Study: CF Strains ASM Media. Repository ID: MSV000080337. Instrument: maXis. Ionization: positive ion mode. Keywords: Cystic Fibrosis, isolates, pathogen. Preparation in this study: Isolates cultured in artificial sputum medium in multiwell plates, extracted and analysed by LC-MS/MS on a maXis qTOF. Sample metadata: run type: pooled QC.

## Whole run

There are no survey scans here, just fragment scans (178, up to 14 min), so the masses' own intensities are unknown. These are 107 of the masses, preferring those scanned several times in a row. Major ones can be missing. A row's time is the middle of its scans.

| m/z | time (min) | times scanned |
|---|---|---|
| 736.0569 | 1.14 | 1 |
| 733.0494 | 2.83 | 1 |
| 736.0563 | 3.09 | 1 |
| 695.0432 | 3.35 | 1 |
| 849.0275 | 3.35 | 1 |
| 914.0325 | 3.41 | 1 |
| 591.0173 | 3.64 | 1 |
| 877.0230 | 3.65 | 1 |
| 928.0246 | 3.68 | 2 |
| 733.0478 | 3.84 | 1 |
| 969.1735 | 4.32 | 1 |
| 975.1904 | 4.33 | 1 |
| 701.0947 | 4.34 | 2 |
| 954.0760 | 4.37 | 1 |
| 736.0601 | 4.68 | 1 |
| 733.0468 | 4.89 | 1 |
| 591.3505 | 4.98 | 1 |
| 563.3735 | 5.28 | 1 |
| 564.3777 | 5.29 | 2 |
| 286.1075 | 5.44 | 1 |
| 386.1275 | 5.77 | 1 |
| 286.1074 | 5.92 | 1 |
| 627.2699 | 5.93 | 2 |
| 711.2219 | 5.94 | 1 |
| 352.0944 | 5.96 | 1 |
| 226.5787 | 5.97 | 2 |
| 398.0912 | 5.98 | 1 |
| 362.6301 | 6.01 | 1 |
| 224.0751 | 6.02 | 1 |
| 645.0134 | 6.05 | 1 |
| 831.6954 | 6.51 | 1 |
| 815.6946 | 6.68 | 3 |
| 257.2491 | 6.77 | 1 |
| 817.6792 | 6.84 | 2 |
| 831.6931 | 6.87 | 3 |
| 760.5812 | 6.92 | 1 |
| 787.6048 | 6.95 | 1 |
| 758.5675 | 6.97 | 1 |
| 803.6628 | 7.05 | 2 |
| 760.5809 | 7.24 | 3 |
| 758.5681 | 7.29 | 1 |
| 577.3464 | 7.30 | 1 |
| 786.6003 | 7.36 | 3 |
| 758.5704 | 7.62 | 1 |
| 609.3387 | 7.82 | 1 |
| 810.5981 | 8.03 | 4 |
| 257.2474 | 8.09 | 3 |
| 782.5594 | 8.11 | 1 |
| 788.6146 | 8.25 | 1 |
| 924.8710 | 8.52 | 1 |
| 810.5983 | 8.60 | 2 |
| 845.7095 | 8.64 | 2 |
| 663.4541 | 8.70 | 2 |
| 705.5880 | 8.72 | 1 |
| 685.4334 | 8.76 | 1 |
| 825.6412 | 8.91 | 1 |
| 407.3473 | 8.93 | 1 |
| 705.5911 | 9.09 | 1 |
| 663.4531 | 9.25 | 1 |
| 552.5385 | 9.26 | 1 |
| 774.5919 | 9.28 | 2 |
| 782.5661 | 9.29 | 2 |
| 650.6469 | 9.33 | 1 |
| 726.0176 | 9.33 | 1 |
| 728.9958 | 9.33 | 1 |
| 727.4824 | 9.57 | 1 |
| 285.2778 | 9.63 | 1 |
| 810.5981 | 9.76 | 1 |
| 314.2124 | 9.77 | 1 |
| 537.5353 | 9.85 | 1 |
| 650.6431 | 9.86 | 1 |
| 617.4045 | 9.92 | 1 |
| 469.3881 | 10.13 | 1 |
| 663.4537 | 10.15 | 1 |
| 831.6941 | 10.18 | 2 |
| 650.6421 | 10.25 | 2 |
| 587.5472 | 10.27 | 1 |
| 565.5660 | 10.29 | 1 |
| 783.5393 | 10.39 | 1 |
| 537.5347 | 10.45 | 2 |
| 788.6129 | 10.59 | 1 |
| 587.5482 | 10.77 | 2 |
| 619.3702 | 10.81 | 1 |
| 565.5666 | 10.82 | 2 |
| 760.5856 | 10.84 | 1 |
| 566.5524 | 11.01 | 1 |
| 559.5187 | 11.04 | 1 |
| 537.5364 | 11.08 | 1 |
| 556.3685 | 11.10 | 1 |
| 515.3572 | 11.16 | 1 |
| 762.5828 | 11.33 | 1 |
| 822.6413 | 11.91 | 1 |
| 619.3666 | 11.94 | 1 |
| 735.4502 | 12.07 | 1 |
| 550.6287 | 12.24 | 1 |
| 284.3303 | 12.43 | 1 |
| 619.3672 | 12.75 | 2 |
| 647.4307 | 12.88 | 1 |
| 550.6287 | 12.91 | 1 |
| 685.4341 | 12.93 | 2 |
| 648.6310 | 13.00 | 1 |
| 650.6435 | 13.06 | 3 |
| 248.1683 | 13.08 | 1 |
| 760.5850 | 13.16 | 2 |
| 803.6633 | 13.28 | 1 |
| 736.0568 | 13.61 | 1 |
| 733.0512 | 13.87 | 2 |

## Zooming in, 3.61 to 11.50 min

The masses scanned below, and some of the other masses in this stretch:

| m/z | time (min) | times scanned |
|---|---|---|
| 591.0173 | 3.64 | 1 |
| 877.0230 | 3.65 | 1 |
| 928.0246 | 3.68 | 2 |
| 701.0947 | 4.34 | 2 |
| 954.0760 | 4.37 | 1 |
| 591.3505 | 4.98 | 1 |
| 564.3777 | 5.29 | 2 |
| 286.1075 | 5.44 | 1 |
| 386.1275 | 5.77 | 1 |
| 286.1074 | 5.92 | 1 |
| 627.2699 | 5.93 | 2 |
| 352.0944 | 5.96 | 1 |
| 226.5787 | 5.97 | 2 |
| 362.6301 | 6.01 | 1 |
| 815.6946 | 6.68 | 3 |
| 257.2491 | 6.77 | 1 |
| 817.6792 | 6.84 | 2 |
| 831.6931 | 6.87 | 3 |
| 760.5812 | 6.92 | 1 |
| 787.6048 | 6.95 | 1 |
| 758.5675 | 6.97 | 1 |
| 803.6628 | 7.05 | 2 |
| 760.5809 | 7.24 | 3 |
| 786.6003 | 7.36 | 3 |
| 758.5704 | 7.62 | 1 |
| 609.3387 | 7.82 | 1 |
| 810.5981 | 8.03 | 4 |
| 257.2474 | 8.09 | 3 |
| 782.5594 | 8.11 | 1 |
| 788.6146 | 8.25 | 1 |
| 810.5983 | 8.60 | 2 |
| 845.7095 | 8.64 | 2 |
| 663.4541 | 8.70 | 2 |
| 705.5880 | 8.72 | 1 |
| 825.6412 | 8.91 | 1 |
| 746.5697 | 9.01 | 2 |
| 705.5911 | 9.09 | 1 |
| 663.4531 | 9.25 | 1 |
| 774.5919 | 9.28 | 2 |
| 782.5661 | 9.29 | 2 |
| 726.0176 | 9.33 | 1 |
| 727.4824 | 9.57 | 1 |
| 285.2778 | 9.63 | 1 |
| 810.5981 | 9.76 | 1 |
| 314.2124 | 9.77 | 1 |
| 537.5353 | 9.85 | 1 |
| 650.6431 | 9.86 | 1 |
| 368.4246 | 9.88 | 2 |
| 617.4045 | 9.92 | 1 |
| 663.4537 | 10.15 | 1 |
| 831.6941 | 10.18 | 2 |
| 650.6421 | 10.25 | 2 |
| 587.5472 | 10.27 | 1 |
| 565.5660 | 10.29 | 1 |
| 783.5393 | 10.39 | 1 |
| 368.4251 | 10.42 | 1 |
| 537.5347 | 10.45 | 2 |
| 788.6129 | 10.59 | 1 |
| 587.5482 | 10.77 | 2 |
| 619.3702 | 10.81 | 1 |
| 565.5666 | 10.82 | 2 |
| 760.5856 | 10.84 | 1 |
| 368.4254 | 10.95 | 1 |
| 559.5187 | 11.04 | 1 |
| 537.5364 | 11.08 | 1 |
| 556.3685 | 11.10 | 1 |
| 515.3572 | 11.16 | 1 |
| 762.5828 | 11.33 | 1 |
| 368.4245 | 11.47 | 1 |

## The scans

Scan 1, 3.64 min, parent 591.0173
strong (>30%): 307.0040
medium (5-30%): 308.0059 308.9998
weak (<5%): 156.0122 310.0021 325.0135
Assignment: Ion formula C20H18Cl2N8NaO4S2+; adduct and structure open. Likely class: Benzene and substituted derivatives.

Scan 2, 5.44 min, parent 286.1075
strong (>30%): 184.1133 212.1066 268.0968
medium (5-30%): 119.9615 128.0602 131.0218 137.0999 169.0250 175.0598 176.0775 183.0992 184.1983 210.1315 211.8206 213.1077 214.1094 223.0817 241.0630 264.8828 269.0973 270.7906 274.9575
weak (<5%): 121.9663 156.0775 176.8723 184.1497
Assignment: Ion C16H16NO4+, likely [M+H]+ of C16H15NO4; structure open. Likely class: Coumarins and derivatives.
Chance of each structure for C16H15NO4 [M+H]+:
- Coumarin 343, O=C(O)c1cc2cc3c4c(c2oc1=O)CCCN4CCC3: 50%
- other: 50%
Peaks:
- 184.1133 C13H14N+
- 212.1066 C14H14NO+
- 268.0968 C16H14NO3+

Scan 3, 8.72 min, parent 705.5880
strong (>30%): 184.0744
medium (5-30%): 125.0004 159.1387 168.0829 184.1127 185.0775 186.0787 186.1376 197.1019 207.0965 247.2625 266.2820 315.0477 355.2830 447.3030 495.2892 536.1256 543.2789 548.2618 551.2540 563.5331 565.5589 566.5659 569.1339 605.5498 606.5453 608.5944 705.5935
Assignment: sphingomyelin; SM 34:0;O2; C39H81N2O6P; [M+H]+.
Peaks:
- 125.0004 C2H6O4P+
- 159.1387 C9H19O2+
- 184.1127 C13H14N+
- 608.5944 C39H78NO3+
- 705.5935 C39H82N2O6P+ (precursor)

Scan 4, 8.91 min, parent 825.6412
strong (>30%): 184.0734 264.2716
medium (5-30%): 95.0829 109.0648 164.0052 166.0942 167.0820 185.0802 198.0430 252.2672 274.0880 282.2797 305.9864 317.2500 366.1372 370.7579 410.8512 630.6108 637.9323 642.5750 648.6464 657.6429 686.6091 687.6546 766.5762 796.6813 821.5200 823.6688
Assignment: Ion formula probably C47H90N2O7P+.
Peaks:
- 109.0648 C7H9O+
- 184.0734 C5H15NO4P+
- 185.0802 C9H13O4+
- 252.2672 C17H34N+
- 282.2797 C18H36NO+
- 317.2500 C21H33O2+
- 648.6464 C46H82N+
- 686.6091 C44H80NO4+
- 766.5762 C44H81NO7P+

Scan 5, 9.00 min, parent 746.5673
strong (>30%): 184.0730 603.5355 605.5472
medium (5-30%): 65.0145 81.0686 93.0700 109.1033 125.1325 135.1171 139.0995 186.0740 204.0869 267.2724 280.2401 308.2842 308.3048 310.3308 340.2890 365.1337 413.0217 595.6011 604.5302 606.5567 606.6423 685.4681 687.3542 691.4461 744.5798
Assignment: Ion formula C41H81NO8P+; adduct and structure open. Likely class: Glycerophospholipids.
Peaks:
- 81.0686 C6H9+
- 93.0700 C7H9+
- 125.1325 C9H17+
- 135.1171 C10H15+
- 184.0730 C5H15NO4P+
- 204.0869 C8H14NO5+
- 595.6011 C39H79O3+
- 603.5355 C39H71O4+
- 604.5302 C38H70NO4+
- 605.5472 C39H73O4+
- 606.5567 C35H77NO4P+

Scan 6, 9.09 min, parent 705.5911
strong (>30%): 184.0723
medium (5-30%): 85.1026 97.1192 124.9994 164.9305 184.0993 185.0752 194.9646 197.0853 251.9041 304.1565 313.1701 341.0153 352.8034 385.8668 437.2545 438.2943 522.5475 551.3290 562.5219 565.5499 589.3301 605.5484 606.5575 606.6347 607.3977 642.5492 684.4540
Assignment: Lipid: SM 34:0;O2 (C39H81N2O6P, [M+H]+).
Peaks:
- 184.0723 C5H15NO4P+
- 438.2943 C21H45NO6P+
- 562.5219 C36H68NO3+
- 606.5575 C35H77NO4P+

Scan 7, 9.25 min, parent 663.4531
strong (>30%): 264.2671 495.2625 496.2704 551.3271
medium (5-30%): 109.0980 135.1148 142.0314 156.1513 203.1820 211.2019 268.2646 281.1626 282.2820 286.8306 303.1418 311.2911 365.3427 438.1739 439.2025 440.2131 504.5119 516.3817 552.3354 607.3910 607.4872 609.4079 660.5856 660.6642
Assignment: Tentatively Tris(2,4-di-tert-butylphenyl)phosphate, CC(C)(C)c1ccc(OP(=O)(Oc2ccc(C(C)(C)C)cc2C(C)(C)C)Oc2ccc(C(C)(C)C)cc2C(C)(C)C)c(C(C)(C)C)c1 or a related isomer (C42H63O4P, [M+H]+). Likely class: Organic phosphoric acids and derivatives.
Chance of each structure for C42H63O4P [M+H]+:
- Tris(2,4-di-tert-butylphenyl)phosphate, CC(C)(C)c1ccc(OP(=O)(Oc2ccc(C(C)(C)C)cc2C(C)(C)C)Oc2ccc(C(C)(C)C)cc2C(C)(C)C)c(C(C)(C)C)c1: 43%
- tris(2,6-ditert-butylphenyl) phosphate, CC(C)(C)c1cccc(C(C)(C)C)c1OP(=O)(Oc1c(C(C)(C)C)cccc1C(C)(C)C)Oc1c(C(C)(C)C)cccc1C(C)(C)C: 6%
- other: 51%
Peaks:
- 439.2025 C26H32O4P+
- 495.2625 C30H40O4P+
- 551.3271 C34H48O4P+
- 607.3910 C38H56O4P+
- 609.4079 C38H58O4P+

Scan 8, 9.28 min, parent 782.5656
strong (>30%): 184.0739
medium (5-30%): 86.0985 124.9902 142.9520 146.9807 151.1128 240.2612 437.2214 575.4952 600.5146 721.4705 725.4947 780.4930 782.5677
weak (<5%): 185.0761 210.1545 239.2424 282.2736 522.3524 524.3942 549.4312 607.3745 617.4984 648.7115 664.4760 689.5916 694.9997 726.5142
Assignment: Ion formula probably C42H82NNaO8P+. Likely class: Glycerophospholipids.
Peaks:
- 142.9520 C4O4P+
- 146.9807 C2H5NaO4P+
- 151.1128 C10H15O+
- 549.4312 C30H62O6P+
- 782.5677 C42H82NNaO8P+ (precursor)

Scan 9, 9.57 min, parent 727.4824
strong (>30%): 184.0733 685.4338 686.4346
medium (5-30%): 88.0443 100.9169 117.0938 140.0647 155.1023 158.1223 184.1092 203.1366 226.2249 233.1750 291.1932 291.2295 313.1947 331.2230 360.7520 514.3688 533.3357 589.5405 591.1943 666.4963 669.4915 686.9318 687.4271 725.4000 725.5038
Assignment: Losses from the precursor: C3H6 to 685.4338. No formula scored well. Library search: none.

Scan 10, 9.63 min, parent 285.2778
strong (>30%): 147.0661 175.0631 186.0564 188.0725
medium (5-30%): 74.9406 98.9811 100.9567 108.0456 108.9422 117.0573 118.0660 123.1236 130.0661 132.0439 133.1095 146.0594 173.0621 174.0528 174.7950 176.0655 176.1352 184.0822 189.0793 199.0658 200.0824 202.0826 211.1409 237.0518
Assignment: No formula scored well. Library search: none.

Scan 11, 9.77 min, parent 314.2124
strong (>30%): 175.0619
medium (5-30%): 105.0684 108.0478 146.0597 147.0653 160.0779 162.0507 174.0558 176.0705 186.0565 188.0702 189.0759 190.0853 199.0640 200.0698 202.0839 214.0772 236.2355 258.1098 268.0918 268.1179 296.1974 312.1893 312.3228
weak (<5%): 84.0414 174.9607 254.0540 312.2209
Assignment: Reads as metal adduct ion.

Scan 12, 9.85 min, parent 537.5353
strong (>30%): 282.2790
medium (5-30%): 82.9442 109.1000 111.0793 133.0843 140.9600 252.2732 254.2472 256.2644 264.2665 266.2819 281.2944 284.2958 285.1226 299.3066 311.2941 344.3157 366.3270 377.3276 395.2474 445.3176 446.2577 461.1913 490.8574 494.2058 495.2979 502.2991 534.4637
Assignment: Ion formula probably C34H69N2O2+.
Chance of each structure for C34H68N2O2 [M+H]+:
- N-[2-(hexadecanoylamino)ethyl]hexadecanamide, CCCCCCCCCCCCCCCC(=O)NCCNC(=O)CCCCCCCCCCCCCCC: 38%
- other: 62%
Peaks:
- 109.1000 C8H13+
- 111.0793 C7H11O+
- 254.2472 C16H32NO+
- 256.2644 C16H34NO+
- 264.2665 C18H34N+
- 281.2944 C18H37N2+
- 282.2790 C18H36NO+
- 284.2958 C18H38NO+
- 299.3066 C18H39N2O+
- 311.2941 C20H39O2+

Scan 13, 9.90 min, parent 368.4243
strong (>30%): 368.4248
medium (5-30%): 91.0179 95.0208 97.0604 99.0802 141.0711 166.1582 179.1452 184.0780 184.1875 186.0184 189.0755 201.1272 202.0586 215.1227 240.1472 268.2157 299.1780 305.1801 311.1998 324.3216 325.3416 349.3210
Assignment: Ion formula probably C25H54N+. A better scan would help confirm this. Much of the strong signal is not assigned to this ion.

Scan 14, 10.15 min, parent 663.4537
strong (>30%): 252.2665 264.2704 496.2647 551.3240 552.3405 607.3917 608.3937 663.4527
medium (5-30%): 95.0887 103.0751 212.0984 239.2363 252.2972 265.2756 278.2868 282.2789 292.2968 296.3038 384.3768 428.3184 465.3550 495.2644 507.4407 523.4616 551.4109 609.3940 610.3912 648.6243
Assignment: Ion formula C42H64O4P+; adduct and structure open. A better scan would help confirm this.

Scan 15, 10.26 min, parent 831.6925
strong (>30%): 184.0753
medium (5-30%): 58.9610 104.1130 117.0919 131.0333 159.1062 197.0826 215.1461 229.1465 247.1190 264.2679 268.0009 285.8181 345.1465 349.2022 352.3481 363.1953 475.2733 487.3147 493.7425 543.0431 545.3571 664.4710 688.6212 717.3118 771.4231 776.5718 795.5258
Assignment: Tentatively the lipid SM 42:1;O3 (C47H95N2O7P, [M+H]+). A better scan would help confirm this.
Peaks:
- 117.0919 C6H13O2+
- 131.0333 C5H7O4+
- 184.0753 C12H10NO+
- 264.2679 C18H34N+

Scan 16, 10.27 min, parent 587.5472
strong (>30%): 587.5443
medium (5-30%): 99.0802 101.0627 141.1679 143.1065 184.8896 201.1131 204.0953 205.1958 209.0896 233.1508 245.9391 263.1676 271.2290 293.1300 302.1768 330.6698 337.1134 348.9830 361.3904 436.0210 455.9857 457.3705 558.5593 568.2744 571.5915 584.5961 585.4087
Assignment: Ion formula probably C36H72N2NaO2+. This ion alone may not settle the call.

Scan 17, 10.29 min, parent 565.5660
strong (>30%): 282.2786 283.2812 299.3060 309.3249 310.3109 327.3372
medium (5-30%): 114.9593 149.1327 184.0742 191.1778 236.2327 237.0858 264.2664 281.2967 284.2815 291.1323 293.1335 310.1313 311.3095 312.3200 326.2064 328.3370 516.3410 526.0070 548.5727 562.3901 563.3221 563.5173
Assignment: Ion C36H73N2O2+, likely [M+H]+ of C36H72N2O2; structure open.
Chance of each structure for C36H72N2O2 [M+H]+:
- N-[2-(hexadecanoylamino)ethyl]octadecanamide, CCCCCCCCCCCCCCCCCC(=O)NCCNC(=O)CCCCCCCCCCCCCCC: 29%
- N-[4-(hexadecanoylamino)butyl]hexadecanamide, CCCCCCCCCCCCCCCC(=O)NCCCCNC(=O)CCCCCCCCCCCCCCC: 9%
- other: 62%
Peaks:
- 149.1327 C11H17+
- 191.1778 C14H23+
- 281.2967 C18H37N2+
- 282.2786 C18H36NO+
- 299.3060 C18H39N2O+
- 309.3249 C20H41N2+
- 310.3109 C20H40NO+
- 327.3372 C20H43N2O+

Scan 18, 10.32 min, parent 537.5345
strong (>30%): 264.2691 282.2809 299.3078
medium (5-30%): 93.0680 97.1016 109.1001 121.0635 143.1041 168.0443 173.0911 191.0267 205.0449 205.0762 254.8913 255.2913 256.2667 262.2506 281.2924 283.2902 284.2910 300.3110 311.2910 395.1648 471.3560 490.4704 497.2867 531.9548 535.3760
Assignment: Ion formula probably C34H69N2O2+. A better scan would help confirm this.

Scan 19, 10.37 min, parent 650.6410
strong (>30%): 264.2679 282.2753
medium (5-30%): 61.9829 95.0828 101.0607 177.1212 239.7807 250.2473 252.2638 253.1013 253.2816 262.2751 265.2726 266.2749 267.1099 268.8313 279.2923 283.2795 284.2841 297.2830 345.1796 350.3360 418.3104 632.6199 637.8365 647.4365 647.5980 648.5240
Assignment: Likely the lipid Cer 42:1;O2 (C42H83NO3, [M+H]+). Much of the strong signal is not assigned to this ion.

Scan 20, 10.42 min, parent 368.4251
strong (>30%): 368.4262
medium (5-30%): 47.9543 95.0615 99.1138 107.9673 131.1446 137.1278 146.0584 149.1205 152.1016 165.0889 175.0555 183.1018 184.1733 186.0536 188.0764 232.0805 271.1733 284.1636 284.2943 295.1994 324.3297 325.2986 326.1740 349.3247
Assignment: Ion formula probably C25H54N+.

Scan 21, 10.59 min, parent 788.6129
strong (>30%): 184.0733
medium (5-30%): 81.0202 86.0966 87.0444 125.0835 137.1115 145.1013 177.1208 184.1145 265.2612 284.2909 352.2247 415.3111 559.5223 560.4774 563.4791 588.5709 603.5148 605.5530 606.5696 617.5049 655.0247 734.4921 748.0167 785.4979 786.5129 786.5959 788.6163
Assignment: Ion formula probably C44H87NO8P+. Likely class: Glycerophospholipids.
Peaks:
- 86.0966 C5H12N+
- 87.0444 C4H7O2+
- 145.1013 C11H13+
- 184.0733 C5H15NO4P+
- 560.4774 C32H67NO4P+
- 563.4791 C32H68O5P+
- 588.5709 C39H74NO2+
- 605.5530 C39H73O4+
- 788.6163 C44H87NO8P+ (precursor)

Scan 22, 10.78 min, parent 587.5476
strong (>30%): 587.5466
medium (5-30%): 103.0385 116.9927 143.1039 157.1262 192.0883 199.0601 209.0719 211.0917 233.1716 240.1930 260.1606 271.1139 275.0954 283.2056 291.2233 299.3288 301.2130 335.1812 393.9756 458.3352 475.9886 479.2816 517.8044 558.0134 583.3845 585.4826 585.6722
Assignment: Ion formula C36H72N2NaO2+; adduct and structure open. This ion alone may not settle the call.

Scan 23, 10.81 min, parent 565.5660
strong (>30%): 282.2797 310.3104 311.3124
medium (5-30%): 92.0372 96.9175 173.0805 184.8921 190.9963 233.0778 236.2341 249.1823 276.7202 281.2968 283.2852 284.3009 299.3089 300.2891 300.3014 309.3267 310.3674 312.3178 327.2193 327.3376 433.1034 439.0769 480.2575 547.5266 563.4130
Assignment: Likely N-[2-(hexadecanoylamino)ethyl]octadecanamide, CCCCCCCCCCCCCCCCCC(=O)NCCNC(=O)CCCCCCCCCCCCCCC or a close isomer (C36H72N2O2, [M+H]+). Likely class: Fatty Acyls.
Peaks:
- 281.2968 C18H37N2+
- 282.2797 C18H36NO+
- 300.2891 C18H38NO2+
- 309.3267 C20H41N2+
- 310.3104 C20H40NO+
- 327.3376 C20H43N2O+

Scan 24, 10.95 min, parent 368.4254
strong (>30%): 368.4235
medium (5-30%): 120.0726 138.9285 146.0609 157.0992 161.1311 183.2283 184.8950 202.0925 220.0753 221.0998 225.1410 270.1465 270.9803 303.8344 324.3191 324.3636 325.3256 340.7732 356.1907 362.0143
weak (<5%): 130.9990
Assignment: Ion formula probably C25H54N+.

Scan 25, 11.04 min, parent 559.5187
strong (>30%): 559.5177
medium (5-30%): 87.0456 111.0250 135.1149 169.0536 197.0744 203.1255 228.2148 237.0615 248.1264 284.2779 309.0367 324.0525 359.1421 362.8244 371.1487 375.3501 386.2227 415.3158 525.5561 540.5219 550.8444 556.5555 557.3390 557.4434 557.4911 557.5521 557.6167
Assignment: Ion formula probably C34H68N2NaO2+. This ion alone may not settle the call.

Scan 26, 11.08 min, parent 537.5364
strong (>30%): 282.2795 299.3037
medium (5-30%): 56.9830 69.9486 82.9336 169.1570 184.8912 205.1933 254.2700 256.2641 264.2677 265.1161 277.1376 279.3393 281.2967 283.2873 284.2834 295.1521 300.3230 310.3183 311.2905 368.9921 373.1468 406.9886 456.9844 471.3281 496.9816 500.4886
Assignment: Ion formula probably C34H69N2O2+.
Chance of each structure for C34H68N2O2 [M+H]+:
- N-[2-(hexadecanoylamino)ethyl]hexadecanamide, CCCCCCCCCCCCCCCC(=O)NCCNC(=O)CCCCCCCCCCCCCCC: 20%
- other: 80%
Peaks:
- 256.2641 C16H34NO+
- 264.2677 C18H34N+
- 281.2967 C18H37N2+
- 282.2795 C18H36NO+
- 299.3037 C18H39N2O+

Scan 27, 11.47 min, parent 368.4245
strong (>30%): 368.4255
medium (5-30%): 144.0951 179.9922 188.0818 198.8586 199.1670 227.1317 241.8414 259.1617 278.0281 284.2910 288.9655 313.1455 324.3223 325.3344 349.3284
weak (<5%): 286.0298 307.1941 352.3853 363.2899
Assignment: Ion formula probably C25H54N+. A better scan would help confirm this.

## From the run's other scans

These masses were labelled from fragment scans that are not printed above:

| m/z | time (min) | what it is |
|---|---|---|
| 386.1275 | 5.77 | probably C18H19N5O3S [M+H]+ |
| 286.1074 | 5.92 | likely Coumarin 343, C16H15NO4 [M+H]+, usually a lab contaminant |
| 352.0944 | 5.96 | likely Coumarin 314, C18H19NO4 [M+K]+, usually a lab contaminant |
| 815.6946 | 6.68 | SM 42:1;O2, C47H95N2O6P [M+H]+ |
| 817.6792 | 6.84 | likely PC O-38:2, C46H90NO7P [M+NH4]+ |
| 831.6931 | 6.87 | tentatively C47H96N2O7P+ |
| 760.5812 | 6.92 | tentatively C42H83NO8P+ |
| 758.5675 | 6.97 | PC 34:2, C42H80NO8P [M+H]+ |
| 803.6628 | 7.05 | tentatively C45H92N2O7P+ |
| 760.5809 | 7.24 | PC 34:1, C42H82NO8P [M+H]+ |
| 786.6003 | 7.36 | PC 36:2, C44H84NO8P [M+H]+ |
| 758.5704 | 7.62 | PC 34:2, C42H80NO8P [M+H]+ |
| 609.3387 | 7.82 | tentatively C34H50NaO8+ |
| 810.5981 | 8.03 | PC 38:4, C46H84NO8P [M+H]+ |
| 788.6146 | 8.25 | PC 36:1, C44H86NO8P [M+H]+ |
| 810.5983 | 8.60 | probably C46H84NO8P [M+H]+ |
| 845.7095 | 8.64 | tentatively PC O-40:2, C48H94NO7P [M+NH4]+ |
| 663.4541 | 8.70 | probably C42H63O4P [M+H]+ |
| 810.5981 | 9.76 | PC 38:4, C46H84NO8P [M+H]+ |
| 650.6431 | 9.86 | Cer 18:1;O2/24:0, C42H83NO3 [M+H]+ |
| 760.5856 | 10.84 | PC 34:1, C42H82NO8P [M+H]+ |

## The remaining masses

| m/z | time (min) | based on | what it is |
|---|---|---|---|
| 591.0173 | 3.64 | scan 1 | C20H18Cl2N8NaO4S2+ |
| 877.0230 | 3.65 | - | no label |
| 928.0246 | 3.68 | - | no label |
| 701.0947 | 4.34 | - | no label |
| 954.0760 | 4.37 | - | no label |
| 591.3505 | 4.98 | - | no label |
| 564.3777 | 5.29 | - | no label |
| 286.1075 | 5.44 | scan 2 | probably C16H15NO4 [M+H]+ |
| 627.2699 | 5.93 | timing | probably [2M+H]+ of the molecule that gives 352.0944 (likely Coumarin 314), usually a lab contaminant |
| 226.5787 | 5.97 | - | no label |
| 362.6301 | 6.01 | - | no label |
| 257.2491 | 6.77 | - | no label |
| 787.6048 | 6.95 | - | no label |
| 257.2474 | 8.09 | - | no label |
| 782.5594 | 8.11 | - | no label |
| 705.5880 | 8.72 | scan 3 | SM 34:0;O2, C39H81N2O6P [M+H]+ |
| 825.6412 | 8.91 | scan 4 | tentatively C47H90N2O7P+ |
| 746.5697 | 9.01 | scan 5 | C41H81NO8P+ |
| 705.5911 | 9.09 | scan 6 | SM 34:0;O2, C39H81N2O6P [M+H]+ |
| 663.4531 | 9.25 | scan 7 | tentatively Tris(2,4-di-tert-butylphenyl)phosphate or an isomer, C42H63O4P [M+H]+, usually a lab contaminant |
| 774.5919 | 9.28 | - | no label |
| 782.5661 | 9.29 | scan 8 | tentatively C42H82NNaO8P+ |
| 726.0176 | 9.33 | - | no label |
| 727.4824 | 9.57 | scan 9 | no label |
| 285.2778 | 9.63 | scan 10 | no label |
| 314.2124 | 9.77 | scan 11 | probably a metal adduct ion |
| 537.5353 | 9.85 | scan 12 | tentatively C34H69N2O2+ |
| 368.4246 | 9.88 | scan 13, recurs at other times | tentatively C25H54N+ (the spectrum may be mixed) (perhaps background, or a peak's tail) |
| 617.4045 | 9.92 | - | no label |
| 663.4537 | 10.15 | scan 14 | probably C42H64O4P+ |
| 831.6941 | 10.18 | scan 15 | tentatively SM 42:1;O3, C47H95N2O7P [M+H]+ |
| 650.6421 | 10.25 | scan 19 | likely Cer 42:1;O2, C42H83NO3 [M+H]+ (the spectrum may be mixed) |
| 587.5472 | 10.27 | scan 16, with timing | probably [M+Na]+ of the molecule that gives 565.5660 (C36H72N2O2) |
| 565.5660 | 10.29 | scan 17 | probably C36H72N2O2 [M+H]+ |
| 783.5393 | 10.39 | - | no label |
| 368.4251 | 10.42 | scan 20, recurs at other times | tentatively C25H54N+ (perhaps background, or a peak's tail) |
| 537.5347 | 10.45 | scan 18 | tentatively C34H69N2O2+ |
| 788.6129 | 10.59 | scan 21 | tentatively C44H87NO8P+ |
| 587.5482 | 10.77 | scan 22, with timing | probably [M+Na]+ of the molecule that gives 565.5666 (likely N-[2-(hexadecanoylamino)ethyl]octadecanamide or an isomer), usually a lab contaminant |
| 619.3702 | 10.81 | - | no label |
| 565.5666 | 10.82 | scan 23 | likely N-[2-(hexadecanoylamino)ethyl]octadecanamide or an isomer, C36H72N2O2 [M+H]+, usually a lab contaminant |
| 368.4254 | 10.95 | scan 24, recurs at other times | tentatively C25H54N+ (perhaps background, or a peak's tail) |
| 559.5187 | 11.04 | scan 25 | tentatively C34H68N2NaO2+ |
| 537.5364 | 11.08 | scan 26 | tentatively C34H69N2O2+ |
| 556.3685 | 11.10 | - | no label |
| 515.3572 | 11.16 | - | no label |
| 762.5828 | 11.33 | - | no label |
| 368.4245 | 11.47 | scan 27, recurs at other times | tentatively C25H54N+ (perhaps background, or a peak's tail) |

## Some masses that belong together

- At 5.96 min, 2 masses probably come from one molecule, likely Coumarin 314 (C18H19NO4), usually a lab contaminant: 352.0944 [M+K]+ and 627.2699 [2M+H]+.
- At 10.29 min, 2 masses probably come from one molecule, C36H72N2O2: 565.5660 [M+H]+ and 587.5472 [M+Na]+.
- At 10.82 min, 2 masses probably come from one molecule, likely N-[2-(hexadecanoylamino)ethyl]octadecanamide or an isomer (C36H72N2O2), usually a lab contaminant: 565.5666 [M+H]+ and 587.5482 [M+Na]+.